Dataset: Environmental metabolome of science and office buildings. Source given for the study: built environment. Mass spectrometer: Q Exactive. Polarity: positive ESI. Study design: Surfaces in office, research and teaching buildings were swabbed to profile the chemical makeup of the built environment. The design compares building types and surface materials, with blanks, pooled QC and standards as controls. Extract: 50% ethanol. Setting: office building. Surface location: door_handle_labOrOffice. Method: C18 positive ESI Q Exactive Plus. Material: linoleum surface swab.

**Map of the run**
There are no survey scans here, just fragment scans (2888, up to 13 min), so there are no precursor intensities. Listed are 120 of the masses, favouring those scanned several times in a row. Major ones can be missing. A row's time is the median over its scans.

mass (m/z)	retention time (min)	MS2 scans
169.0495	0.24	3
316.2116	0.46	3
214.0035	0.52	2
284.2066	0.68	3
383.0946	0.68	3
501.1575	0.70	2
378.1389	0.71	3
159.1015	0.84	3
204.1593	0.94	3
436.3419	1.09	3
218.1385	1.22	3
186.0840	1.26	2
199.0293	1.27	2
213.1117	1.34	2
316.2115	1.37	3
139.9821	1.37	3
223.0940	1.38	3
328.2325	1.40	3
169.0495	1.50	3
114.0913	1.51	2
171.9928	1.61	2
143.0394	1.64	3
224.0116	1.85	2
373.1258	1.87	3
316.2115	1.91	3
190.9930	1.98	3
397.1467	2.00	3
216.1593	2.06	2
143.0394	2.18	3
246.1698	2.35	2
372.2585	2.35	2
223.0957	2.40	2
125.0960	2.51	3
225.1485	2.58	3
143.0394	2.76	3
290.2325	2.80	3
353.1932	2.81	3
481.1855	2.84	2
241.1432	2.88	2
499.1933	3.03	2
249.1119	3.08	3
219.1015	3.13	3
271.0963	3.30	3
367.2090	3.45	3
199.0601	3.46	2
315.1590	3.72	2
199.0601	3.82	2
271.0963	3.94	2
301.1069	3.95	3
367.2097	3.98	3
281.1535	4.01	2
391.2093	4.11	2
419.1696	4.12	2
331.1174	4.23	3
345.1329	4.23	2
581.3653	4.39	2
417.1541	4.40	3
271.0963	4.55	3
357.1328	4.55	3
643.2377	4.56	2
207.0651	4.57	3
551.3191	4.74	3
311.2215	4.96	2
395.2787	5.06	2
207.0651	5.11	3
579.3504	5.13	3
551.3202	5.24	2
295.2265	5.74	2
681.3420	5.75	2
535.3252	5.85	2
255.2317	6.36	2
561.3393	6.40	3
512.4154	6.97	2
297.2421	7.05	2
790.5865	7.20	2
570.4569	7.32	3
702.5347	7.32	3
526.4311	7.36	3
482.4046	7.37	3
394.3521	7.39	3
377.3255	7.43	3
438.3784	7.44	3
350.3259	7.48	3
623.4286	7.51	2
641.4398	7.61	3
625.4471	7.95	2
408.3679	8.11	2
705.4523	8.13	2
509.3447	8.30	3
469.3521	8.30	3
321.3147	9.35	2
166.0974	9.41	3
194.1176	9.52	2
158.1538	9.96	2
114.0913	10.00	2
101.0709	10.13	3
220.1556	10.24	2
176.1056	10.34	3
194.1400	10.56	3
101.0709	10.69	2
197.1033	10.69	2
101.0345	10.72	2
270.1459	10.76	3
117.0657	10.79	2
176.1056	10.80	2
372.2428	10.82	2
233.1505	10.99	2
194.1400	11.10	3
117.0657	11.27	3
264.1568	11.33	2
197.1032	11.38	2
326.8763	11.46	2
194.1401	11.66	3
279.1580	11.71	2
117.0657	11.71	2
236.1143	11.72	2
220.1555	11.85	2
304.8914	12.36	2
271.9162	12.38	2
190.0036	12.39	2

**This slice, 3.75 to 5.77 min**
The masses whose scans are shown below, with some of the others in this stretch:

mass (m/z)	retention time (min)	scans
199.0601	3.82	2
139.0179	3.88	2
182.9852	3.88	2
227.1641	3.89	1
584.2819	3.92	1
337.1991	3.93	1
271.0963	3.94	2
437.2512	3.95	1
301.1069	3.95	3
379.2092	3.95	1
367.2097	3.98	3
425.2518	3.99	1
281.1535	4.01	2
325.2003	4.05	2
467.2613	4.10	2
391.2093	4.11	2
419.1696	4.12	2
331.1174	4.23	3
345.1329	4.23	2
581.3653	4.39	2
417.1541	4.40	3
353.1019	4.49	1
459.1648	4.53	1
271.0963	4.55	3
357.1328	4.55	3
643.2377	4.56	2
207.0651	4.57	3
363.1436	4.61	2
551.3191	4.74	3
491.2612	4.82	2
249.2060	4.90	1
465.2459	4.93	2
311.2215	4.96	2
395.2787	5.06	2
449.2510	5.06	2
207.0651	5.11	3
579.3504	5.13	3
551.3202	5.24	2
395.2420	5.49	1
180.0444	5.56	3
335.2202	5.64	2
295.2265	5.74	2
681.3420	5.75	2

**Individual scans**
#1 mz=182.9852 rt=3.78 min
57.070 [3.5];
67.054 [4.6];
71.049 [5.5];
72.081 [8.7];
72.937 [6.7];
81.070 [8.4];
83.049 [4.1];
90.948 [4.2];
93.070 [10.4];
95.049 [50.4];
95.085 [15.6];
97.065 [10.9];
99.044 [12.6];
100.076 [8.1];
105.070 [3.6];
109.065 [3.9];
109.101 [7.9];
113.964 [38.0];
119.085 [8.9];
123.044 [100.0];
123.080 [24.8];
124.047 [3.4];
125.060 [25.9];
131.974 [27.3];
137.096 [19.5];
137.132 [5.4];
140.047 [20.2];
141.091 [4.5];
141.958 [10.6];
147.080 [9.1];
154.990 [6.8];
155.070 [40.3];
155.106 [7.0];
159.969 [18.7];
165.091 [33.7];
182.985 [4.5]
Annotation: Reads as iron adduct ion (FeC5H7N2O2+). A better scan would help confirm this.

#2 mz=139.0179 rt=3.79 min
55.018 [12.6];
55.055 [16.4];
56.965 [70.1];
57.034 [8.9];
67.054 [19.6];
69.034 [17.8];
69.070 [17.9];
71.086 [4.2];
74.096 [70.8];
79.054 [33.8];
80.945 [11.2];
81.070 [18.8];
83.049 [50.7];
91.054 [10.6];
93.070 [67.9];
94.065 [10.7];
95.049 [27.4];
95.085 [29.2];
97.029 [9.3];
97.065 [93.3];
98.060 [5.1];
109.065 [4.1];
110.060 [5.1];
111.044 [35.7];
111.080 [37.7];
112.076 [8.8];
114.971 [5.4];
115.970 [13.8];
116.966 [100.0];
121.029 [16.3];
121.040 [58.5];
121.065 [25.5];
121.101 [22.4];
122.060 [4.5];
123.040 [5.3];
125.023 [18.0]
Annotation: Low-mass fragments fit 57.034 C3H5O+, 55.055 C4H7+.

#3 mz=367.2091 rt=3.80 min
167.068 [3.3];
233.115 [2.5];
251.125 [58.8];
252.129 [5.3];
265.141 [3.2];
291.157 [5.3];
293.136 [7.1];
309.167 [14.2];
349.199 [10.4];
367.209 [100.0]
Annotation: Likely formula C18H32O6 ([M+Na]+, ion C18H32NaO6+).
Annotated peaks: m/z 367.209 C18H32NaO6+ (precursor); m/z 349.199 C18H30NaO5+ (loss of H2O); m/z 309.167 C15H26NaO5+ (loss of C3H6O); m/z 293.136 C14H22NaO5+ (loss of C4H10O); m/z 291.157 C15H24NaO4+ (loss of C3H8O2); m/z 265.141 C13H22NaO4+; m/z 251.125 C12H20NaO4+; m/z 233.115 C12H18NaO3+; m/z 167.068 C7H12NaO3+

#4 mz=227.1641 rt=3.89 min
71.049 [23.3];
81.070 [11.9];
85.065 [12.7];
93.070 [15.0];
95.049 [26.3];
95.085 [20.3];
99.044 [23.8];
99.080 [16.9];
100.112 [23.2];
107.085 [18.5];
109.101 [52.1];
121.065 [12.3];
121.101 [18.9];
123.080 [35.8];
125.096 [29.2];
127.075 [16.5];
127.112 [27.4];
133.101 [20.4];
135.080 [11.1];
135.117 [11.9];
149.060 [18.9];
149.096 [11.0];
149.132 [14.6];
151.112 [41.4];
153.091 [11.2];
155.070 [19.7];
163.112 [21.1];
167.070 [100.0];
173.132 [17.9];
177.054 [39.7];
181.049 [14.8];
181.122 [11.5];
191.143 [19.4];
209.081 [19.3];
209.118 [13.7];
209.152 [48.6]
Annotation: Likely formula C13H22O3 ([M+H]+, ion C13H23O3+).
Annotated peaks: m/z 191.143 C13H19O+ (loss of 2 H2O); m/z 181.122 C11H17O2+ (loss of C2H6O); m/z 173.132 C13H17+ (loss of 3 H2O); m/z 163.112 C11H15O+; m/z 155.070 C8H11O3+ (loss of C5H12); m/z 153.091 C9H13O2+ (loss of C4H10O); m/z 151.112 C10H15O+ (loss of C3H8O2); m/z 149.132 C11H17+ (loss of C2H6O3); m/z 149.096 C10H13O+; m/z 135.117 C10H15+ (loss of C3H8O3); m/z 133.101 C10H13+; m/z 127.112 C8H15O+; m/z 127.075 C7H11O2+; m/z 125.096 C8H13O+; m/z 123.080 C8H11O+; m/z 121.101 C9H13+; m/z 121.065 C8H9O+; m/z 109.101 C8H13+; m/z 107.085 C8H11+; m/z 99.080 C6H11O+; m/z 99.044 C5H7O2+; m/z 95.085 C7H11+; m/z 95.049 C6H7O+; m/z 93.070 C7H9+; m/z 85.065 C5H9O+; m/z 81.070 C6H9+; m/z 71.049 C4H7O+

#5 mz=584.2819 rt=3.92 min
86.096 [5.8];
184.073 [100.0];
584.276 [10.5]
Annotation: Low-mass fragments fit 86.096 C5H12N+. Formula candidates: C30H43NNaO9+ 0.24.

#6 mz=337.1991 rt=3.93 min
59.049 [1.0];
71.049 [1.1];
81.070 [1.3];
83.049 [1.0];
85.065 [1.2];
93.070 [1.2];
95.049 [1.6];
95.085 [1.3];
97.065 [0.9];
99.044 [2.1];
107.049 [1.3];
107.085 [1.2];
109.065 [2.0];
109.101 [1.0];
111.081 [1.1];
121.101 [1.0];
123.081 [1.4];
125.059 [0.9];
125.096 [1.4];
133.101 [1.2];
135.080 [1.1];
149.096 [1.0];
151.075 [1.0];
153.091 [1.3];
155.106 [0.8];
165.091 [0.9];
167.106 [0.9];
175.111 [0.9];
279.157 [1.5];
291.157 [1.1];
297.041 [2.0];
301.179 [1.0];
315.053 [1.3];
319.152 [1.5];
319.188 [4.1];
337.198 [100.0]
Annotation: Precursor loses H2O to 319.188, C2H6O to 291.157. Low-mass fragments fit 155.106 C9H15O2+, 153.091 C9H13O2+, 149.096 C10H13O+, 135.080 C9H11O+, 133.101 C10H13+, 125.096 C8H13O+, 125.059 C7H9O2+, 123.081 C8H11O+, 121.101 C9H13+, 111.081 C7H11O+, 109.101 C8H13+, 109.065 C7H9O+, 107.085 C8H11+, 107.049 C7H7O+, 99.044 C5H7O2+, 97.065 C6H9O+, 95.085 C7H11+, 95.049 C6H7O+, 93.070 C7H9+, 85.065 C5H9O+, 83.049 C5H7O+, 81.070 C6H9+, 71.049 C4H7O+, 59.049 C3H7O+. Formula candidates: C17H30NaO5+ 0.18.

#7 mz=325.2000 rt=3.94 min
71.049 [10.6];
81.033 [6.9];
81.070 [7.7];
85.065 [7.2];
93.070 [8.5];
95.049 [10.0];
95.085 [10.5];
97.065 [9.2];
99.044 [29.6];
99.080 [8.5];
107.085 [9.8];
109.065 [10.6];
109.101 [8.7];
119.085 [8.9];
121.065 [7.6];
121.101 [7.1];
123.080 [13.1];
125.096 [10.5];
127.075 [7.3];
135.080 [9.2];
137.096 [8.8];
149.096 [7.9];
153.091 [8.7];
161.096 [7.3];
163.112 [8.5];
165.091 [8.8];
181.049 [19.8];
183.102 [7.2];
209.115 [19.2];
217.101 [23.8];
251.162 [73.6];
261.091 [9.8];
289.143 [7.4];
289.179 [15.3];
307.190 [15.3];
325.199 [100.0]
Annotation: Precursor loses H2O to 307.190, 2 H2O to 289.179. Low-mass fragments fit 163.112 C11H15O+, 149.096 C10H13O+, 137.096 C9H13O+, 135.080 C9H11O+, 127.075 C7H11O2+, 125.096 C8H13O+, 123.080 C8H11O+, 121.101 C9H13+, 121.065 C8H9O+, 119.085 C9H11+, 109.101 C8H13+, 109.065 C7H9O+, 107.085 C8H11+, 99.080 C6H11O+, 99.044 C5H7O2+, 97.065 C6H9O+, 95.085 C7H11+, 95.049 C6H7O+, 93.070 C7H9+, 85.065 C5H9O+, 81.070 C6H9+, 81.033 C5H5O+, 71.049 C4H7O+.

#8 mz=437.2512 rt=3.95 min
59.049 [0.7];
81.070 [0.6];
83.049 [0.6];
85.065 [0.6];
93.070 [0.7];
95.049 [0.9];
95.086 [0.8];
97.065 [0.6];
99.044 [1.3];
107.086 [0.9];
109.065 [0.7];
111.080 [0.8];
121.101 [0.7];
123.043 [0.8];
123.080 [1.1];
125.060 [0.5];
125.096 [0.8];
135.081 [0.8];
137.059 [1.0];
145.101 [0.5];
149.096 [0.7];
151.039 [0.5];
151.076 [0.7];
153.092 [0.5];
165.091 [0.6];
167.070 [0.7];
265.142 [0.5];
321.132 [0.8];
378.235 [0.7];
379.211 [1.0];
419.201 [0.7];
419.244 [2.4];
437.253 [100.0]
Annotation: Ion formula probably C22H38NaO7+. A better scan would help confirm this.
Annotated peaks: m/z 437.253 C22H38NaO7+ (precursor); m/z 265.142 C13H22NaO4+; m/z 167.070 C9H11O3+; m/z 165.091 C10H13O2+; m/z 153.092 C9H13O2+; m/z 151.076 C9H11O2+; m/z 151.039 C8H7O3+; m/z 149.096 C10H13O+; m/z 145.101 C11H13+; m/z 137.059 C8H9O2+; m/z 135.081 C9H11O+; m/z 125.096 C8H13O+; m/z 125.060 C7H9O2+; m/z 123.080 C8H11O+; m/z 121.101 C9H13+; m/z 111.080 C7H11O+; m/z 109.065 C7H9O+; m/z 107.086 C8H11+; m/z 99.044 C5H7O2+; m/z 97.065 C6H9O+; m/z 95.086 C7H11+; m/z 95.049 C6H7O+; m/z 93.070 C7H9+; m/z 85.065 C5H9O+; m/z 83.049 C5H7O+; m/z 81.070 C6H9+; m/z 59.049 C3H7O+

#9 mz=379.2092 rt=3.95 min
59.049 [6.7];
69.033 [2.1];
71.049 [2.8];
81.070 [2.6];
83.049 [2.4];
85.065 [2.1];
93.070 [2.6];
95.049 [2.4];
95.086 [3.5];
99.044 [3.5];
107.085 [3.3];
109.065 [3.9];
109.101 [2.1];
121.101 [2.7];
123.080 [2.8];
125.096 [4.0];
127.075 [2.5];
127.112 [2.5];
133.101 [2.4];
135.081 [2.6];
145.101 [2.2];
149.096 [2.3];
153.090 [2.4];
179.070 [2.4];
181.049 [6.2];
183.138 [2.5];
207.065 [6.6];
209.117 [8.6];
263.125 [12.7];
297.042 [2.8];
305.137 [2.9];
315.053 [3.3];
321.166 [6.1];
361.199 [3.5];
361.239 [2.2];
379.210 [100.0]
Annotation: Ion formula probably C19H32NaO6+. This ion alone may not settle the call.
Annotated peaks: m/z 379.210 C19H32NaO6+ (precursor); m/z 361.199 C19H30NaO5+ (loss of H2O); m/z 321.166 C16H26NaO5+ (loss of C3H6O); m/z 263.125 C13H20NaO4+; m/z 209.117 C12H17O3+; m/z 207.065 C11H11O4+; m/z 183.138 C11H19O2+; m/z 181.049 C9H9O4+; m/z 179.070 C10H11O3+; m/z 153.090 C9H13O2+; m/z 149.096 C10H13O+; m/z 145.101 C11H13+; m/z 135.081 C9H11O+; m/z 133.101 C10H13+; m/z 127.112 C8H15O+; m/z 127.075 C7H11O2+; m/z 125.096 C8H13O+; m/z 123.080 C8H11O+; m/z 121.101 C9H13+; m/z 109.101 C8H13+; m/z 109.065 C7H9O+; m/z 107.085 C8H11+; m/z 99.044 C5H7O2+; m/z 95.086 C7H11+; m/z 95.049 C6H7O+; m/z 93.070 C7H9+; m/z 85.065 C5H9O+; m/z 83.049 C5H7O+; m/z 81.070 C6H9+; m/z 71.049 C4H7O+; m/z 69.033 C4H5O+; m/z 59.049 C3H7O+

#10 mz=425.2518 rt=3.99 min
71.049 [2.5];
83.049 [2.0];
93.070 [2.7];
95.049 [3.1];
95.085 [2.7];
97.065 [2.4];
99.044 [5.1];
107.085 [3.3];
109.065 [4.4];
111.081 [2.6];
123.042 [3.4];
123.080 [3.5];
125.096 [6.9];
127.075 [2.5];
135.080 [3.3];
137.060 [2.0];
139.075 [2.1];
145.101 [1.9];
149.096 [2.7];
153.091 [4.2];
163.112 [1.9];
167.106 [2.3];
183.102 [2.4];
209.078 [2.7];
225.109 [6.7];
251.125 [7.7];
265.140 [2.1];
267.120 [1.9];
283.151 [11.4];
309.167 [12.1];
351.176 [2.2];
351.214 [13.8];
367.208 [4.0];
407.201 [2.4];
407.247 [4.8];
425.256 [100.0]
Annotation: Low-mass fragments fit 163.112 C11H15O+, 153.091 C9H13O2+, 149.096 C10H13O+, 145.101 C11H13+, 137.060 C8H9O2+, 135.080 C9H11O+, 127.075 C7H11O2+, 125.096 C8H13O+, 123.080 C8H11O+, 111.081 C7H11O+, 109.065 C7H9O+, 107.085 C8H11+, 99.044 C5H7O2+, 97.065 C6H9O+, 95.085 C7H11+, 95.049 C6H7O+, 93.070 C7H9+, 83.049 C5H7O+, 71.049 C4H7O+.

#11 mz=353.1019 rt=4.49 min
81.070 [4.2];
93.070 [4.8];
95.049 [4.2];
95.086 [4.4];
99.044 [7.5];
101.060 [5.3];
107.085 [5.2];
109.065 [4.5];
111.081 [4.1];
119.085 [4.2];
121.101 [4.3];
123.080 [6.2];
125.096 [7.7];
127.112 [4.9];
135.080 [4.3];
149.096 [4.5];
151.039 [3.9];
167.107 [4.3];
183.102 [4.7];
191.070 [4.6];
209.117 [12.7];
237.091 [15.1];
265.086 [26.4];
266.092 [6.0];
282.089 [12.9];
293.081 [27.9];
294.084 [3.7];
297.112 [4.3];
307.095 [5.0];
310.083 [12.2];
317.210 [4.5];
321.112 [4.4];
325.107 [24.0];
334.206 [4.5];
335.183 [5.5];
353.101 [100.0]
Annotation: The ion is C20H17O6+.
Annotated peaks: m/z 353.101 C20H17O6+ (precursor); m/z 325.107 C19H17O5+ (loss of CO); m/z 310.083 C18H14O5+•; m/z 297.112 C18H17O4+ (loss of C2O2); m/z 293.081 C18H13O4+ (loss of C2H4O2); m/z 282.089 C17H14O4+•; m/z 265.086 C17H13O3+ (loss of C3H4O3); m/z 237.091 C16H13O2+; m/z 191.070 C11H11O3+; m/z 151.039 C8H7O3+; m/z 135.080 C9H11O+; m/z 123.080 C8H11O+; m/z 119.085 C9H11+; m/z 109.065 C7H9O+; m/z 107.085 C8H11+; m/z 101.060 C5H9O2+; m/z 99.044 C5H7O2+; m/z 95.049 C6H7O+; m/z 93.070 C7H9+; m/z 81.070 C6H9+

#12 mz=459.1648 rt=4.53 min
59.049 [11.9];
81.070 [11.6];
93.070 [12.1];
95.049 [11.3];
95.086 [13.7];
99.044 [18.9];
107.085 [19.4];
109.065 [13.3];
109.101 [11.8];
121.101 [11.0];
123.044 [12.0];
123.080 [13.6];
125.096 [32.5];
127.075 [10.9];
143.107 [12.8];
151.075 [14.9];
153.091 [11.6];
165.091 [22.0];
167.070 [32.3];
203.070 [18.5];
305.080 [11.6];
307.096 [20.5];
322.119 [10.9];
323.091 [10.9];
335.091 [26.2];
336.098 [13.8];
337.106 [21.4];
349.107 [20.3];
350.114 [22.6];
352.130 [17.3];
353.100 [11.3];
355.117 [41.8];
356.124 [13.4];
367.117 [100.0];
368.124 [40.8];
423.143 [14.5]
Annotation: Ion formula probably C24H27O9+.
Annotated peaks: m/z 423.143 C24H23O7+ (loss of 2 H2O); m/z 367.117 C21H19O6+ (loss of C3H8O3); m/z 355.117 C20H19O6+; m/z 352.130 C21H20O5+•; m/z 350.114 C21H18O5+•; m/z 349.107 C21H17O5+; m/z 337.106 C20H17O5+; m/z 336.098 C20H16O5+•; m/z 323.091 C19H15O5+; m/z 322.119 C20H18O4+•; m/z 307.096 C19H15O4+; m/z 203.070 C12H11O3+; m/z 167.070 C9H11O3+; m/z 165.091 C10H13O2+; m/z 153.091 C9H13O2+; m/z 151.075 C9H11O2+; m/z 143.107 C8H15O2+; m/z 127.075 C7H11O2+; m/z 125.096 C8H13O+; m/z 123.080 C8H11O+; m/z 123.044 C7H7O2+; m/z 121.101 C9H13+; m/z 109.101 C8H13+; m/z 109.065 C7H9O+; m/z 107.085 C8H11+; m/z 99.044 C5H7O2+; m/z 95.086 C7H11+; m/z 95.049 C6H7O+; m/z 93.070 C7H9+; m/z 81.070 C6H9+; m/z 59.049 C3H7O+

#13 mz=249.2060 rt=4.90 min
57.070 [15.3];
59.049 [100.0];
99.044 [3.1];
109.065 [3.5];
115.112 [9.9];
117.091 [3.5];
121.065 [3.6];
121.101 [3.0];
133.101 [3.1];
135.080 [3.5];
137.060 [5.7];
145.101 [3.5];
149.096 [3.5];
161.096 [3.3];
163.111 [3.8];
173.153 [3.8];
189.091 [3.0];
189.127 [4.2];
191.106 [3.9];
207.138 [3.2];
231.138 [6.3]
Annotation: Likely formula C13H28O4 ([M+H]+, ion C13H29O4+). Class: Organooxygen compounds.
Annotated peaks: m/z 115.112 C7H15O+; m/z 59.049 C3H7O+; m/z 57.070 C4H9+

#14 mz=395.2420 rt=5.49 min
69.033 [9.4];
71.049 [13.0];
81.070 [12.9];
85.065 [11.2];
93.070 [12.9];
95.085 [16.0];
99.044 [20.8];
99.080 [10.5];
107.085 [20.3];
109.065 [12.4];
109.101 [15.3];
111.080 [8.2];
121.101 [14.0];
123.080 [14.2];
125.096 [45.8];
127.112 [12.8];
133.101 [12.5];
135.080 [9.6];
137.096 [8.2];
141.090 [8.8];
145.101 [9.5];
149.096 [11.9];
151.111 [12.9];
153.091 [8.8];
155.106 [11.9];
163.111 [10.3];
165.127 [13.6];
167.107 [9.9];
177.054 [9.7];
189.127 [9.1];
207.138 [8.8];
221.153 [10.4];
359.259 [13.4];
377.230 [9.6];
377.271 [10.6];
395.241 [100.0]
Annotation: Ion formula probably C22H35O6+.
Annotated peaks: m/z 395.241 C22H35O6+ (precursor); m/z 221.153 C14H21O2+; m/z 207.138 C13H19O2+; m/z 189.127 C13H17O+; m/z 177.054 C10H9O3+; m/z 167.107 C10H15O2+; m/z 165.127 C11H17O+; m/z 163.111 C11H15O+; m/z 155.106 C9H15O2+; m/z 153.091 C9H13O2+; m/z 151.111 C10H15O+; m/z 149.096 C10H13O+; m/z 145.101 C11H13+; m/z 141.090 C8H13O2+; m/z 137.096 C9H13O+; m/z 135.080 C9H11O+; m/z 133.101 C10H13+; m/z 127.112 C8H15O+; m/z 125.096 C8H13O+; m/z 123.080 C8H11O+; m/z 121.101 C9H13+; m/z 111.080 C7H11O+; m/z 109.101 C8H13+; m/z 109.065 C7H9O+; m/z 107.085 C8H11+; m/z 99.080 C6H11O+; m/z 99.044 C5H7O2+; m/z 95.085 C7H11+; m/z 93.070 C7H9+; m/z 85.065 C5H9O+; m/z 81.070 C6H9+; m/z 71.049 C4H7O+; m/z 69.033 C4H5O+

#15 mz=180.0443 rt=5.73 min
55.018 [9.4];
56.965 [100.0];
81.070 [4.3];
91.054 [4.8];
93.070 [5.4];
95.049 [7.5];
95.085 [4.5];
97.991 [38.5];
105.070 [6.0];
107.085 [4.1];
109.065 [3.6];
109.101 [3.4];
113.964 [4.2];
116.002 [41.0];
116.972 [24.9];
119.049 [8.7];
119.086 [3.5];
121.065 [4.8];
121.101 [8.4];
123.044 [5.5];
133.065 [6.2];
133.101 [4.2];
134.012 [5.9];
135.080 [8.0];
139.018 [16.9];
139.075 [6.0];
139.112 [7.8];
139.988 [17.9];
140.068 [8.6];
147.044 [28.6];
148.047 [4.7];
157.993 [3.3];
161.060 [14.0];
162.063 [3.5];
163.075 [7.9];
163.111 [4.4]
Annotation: Low-mass fragments fit 105.070 C8H9+, 55.018 C3H3O+.

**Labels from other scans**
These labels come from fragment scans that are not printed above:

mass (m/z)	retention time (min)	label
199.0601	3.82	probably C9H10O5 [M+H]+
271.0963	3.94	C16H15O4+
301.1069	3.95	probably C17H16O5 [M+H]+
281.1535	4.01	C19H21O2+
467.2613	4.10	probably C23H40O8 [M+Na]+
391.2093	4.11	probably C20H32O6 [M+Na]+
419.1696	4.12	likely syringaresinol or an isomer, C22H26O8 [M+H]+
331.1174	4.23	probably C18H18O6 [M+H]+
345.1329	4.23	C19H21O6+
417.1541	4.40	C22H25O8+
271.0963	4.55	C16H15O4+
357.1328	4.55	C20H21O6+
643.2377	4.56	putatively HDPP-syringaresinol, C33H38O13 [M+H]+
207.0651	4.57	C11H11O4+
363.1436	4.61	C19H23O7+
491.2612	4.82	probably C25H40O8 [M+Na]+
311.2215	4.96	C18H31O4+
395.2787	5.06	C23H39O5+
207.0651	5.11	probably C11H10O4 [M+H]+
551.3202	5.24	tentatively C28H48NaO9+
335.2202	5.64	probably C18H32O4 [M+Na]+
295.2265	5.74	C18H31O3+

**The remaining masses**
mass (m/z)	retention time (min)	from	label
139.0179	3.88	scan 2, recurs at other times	unlabelled (perhaps background, or a peak's tail)
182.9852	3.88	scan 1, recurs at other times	probably an iron adduct ion (perhaps background, or a peak's tail)
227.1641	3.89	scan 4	probably C13H22O3 [M+H]+
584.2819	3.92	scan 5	unlabelled
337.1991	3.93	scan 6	unlabelled
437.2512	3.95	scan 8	tentatively C22H38NaO7+
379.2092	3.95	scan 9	tentatively C19H32NaO6+
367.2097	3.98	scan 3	probably C18H32O6 [M+Na]+
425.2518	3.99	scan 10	unlabelled
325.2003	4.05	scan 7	unlabelled
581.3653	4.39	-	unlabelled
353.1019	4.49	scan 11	C20H17O6+
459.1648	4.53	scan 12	tentatively C24H27O9+
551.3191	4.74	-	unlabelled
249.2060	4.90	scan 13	probably C13H28O4 [M+H]+
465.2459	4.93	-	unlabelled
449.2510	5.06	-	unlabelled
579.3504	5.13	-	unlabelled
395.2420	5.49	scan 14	tentatively C22H35O6+
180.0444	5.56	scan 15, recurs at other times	unlabelled (perhaps background, or a peak's tail)
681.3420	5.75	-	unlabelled